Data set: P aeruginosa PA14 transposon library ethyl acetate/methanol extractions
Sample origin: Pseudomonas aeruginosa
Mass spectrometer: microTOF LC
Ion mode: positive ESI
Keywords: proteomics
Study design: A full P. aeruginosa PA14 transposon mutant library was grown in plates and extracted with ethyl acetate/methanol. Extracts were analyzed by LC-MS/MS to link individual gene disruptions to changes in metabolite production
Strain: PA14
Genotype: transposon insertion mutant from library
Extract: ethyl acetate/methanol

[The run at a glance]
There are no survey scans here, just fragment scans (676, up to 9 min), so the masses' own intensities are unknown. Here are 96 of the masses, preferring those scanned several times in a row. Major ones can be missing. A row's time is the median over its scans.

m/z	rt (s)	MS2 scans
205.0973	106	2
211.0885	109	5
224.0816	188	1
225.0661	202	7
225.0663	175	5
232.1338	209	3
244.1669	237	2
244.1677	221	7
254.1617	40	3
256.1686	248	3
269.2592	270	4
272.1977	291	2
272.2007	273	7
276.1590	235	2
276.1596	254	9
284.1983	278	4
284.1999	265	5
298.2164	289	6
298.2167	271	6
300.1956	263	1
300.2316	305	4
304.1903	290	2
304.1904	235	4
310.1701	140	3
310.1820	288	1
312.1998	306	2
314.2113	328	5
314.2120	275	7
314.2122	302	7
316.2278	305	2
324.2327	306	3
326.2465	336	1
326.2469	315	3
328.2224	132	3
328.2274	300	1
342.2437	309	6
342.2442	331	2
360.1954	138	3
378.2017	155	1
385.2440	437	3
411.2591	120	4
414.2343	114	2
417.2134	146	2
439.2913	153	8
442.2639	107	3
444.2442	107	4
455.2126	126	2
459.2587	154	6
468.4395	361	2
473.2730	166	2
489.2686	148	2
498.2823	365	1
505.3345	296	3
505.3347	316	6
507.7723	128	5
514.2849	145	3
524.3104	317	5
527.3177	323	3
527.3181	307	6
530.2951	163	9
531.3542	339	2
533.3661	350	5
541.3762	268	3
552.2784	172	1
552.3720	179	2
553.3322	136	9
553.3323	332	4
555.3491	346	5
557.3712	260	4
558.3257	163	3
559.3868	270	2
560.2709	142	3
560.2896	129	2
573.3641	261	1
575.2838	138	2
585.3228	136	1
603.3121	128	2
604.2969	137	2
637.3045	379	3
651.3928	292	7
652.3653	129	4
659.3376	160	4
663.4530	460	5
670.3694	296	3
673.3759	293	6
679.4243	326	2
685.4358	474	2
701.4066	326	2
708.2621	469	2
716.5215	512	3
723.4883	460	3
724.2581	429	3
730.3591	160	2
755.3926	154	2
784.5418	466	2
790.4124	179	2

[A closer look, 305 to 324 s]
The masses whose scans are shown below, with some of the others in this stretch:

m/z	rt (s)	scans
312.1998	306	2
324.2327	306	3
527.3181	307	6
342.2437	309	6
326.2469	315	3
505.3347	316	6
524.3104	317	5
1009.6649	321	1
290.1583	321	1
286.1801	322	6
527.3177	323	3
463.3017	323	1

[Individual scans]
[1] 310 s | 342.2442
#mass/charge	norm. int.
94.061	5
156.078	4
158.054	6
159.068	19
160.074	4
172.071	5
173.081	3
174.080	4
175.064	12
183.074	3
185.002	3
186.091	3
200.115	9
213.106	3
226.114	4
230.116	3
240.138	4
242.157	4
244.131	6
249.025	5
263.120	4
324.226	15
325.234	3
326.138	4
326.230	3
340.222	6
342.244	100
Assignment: Best ion formula, uncertain: C22H32NO2+. A better scan would help confirm this.

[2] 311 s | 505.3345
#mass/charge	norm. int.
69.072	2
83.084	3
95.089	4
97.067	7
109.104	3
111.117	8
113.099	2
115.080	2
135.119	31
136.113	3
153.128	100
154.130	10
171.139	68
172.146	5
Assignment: Likely Rha-C10-C10, CCCCCCCC(CC(=O)O)OC(=O)CC(CCCCCCC)OC1OC(C)C(O)C(O)C1O or a close isomer (C26H48O9, [M+H]+). (p = 0.78).
Peaks: m/z 111.117 C8H15+ | m/z 135.119 C10H15+ | m/z 153.128 C10H17O+ | m/z 171.139 C10H19O2+

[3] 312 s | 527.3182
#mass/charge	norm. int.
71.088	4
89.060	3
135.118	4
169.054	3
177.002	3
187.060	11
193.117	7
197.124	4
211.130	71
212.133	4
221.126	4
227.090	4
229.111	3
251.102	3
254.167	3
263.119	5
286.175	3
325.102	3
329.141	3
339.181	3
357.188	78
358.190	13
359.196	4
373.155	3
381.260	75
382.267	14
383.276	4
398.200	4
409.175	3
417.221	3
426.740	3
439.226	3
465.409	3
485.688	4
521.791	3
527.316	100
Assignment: Likely Rha-C10-C10, CCCCCCCC(CC(=O)O)OC(=O)CC(CCCCCCC)OC1OC(C)C(O)C(O)C1O or a close isomer (C26H48O9, [M+Na]+). (p = 0.78). Likely class: Fatty Acyls.
Peaks: m/z 135.118 C10H15+ | m/z 187.060 C8H11O5+ | m/z 211.130 C10H20NaO3+ | m/z 381.260 C20H38NaO5+ loss of C6H10O4 | m/z 527.316 C26H48NaO9+ precursor

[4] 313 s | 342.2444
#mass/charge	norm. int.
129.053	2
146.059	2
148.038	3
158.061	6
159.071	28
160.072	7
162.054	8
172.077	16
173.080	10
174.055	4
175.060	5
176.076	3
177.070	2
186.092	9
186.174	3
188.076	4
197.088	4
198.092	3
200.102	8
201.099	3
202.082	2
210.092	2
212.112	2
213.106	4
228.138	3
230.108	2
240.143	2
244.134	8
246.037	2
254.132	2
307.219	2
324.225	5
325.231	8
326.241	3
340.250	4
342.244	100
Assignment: Best ion formula, uncertain: C22H32NO2+. A better scan would help confirm this.

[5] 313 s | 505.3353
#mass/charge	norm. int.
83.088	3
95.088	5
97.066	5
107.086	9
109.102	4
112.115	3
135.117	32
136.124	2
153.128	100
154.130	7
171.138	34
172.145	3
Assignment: Likely Rha-C10-C10, CCCCCCCC(CC(=O)O)OC(=O)CC(CCCCCCC)OC1OC(C)C(O)C(O)C1O or a close isomer (C26H48O9, [M+H]+). (p = 0.79).
Peaks: m/z 97.066 C6H9O+ | m/z 107.086 C8H11+ | m/z 135.117 C10H15+ | m/z 153.128 C10H17O+ | m/z 171.138 C10H19O2+

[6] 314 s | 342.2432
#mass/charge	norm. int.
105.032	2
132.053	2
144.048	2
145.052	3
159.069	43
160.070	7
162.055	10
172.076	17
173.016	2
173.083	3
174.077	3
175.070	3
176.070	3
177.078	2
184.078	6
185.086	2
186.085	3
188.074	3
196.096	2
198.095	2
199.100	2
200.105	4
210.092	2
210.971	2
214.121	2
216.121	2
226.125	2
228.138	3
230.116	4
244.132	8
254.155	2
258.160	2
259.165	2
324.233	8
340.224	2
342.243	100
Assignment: Ion C22H32NO2+, likely [M+H]+ of C22H31NO2; structure open. (p = 0.84).
Chance of each structure for C22H31NO2 [M+H]+: CCCCCCC=CCCCCCc1cc(O)c2ccccc2[n+]1[O-] (in silico): 16% | other: 84%
Peaks: m/z 105.032 C7H5O+ | m/z 162.055 C9H8NO2+ loss of C13H24 | m/z 172.076 C11H10NO+ loss of C11H22O | m/z 176.070 C10H10NO2+ loss of C12H22 | m/z 184.078 C12H10NO+ loss of C10H22O | m/z 200.105 C13H14NO+ loss of C9H18O | m/z 214.121 C14H16NO+ loss of C8H16O | m/z 226.125 C15H16NO+ loss of C7H16O | m/z 228.138 C15H18NO+ loss of C7H14O | m/z 230.116 C14H16NO2+ loss of C8H16 | m/z 244.132 C15H18NO2+ loss of C7H14 | m/z 254.155 C17H20NO+ loss of C5H12O | m/z 324.233 C22H30NO+ loss of H2O | m/z 342.243 C22H32NO2+ precursor

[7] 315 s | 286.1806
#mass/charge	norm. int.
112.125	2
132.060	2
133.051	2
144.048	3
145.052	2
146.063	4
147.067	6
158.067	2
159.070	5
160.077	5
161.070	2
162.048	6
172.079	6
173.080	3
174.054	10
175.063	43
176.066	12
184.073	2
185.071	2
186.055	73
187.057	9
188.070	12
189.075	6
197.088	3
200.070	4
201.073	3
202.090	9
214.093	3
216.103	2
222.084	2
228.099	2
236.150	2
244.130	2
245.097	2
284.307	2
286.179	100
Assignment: Reads as calcium adduct ion (CaC15H29NNa+). (p = 0.79)

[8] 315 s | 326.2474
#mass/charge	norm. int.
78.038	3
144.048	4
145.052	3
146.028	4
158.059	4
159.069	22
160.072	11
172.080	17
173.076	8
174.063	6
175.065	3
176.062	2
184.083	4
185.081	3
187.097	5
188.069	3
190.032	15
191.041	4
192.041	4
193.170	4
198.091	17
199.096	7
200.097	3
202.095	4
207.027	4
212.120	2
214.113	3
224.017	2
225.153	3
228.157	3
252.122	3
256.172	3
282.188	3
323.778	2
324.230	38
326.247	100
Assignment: Best ion formula, uncertain: C22H32NO+.

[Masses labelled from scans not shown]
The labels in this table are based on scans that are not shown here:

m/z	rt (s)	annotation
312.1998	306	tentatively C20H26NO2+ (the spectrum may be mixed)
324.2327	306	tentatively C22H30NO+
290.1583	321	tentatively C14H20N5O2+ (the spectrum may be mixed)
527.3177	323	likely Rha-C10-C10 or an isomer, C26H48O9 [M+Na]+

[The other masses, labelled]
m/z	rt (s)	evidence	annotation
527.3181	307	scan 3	likely Rha-C10-C10 or an isomer, C26H48O9 [M+Na]+
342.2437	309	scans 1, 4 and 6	probably C22H31NO2 [M+H]+
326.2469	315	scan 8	tentatively C22H32NO+
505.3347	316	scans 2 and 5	likely Rha-C10-C10 or an isomer, C26H48O9 [M+H]+
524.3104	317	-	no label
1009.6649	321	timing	probably [2M+H]+ of the molecule that gives 505.3347 (likely Rha-C10-C10 or an isomer)
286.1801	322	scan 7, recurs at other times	probably a calcium adduct ion (perhaps background, or a peak's tail)
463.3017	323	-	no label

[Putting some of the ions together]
- At 316 s, 2 masses probably come from one molecule, likely Rha-C10-C10 or an isomer (C26H48O9): 505.3347 [M+H]+ and 1009.6649 [2M+H]+.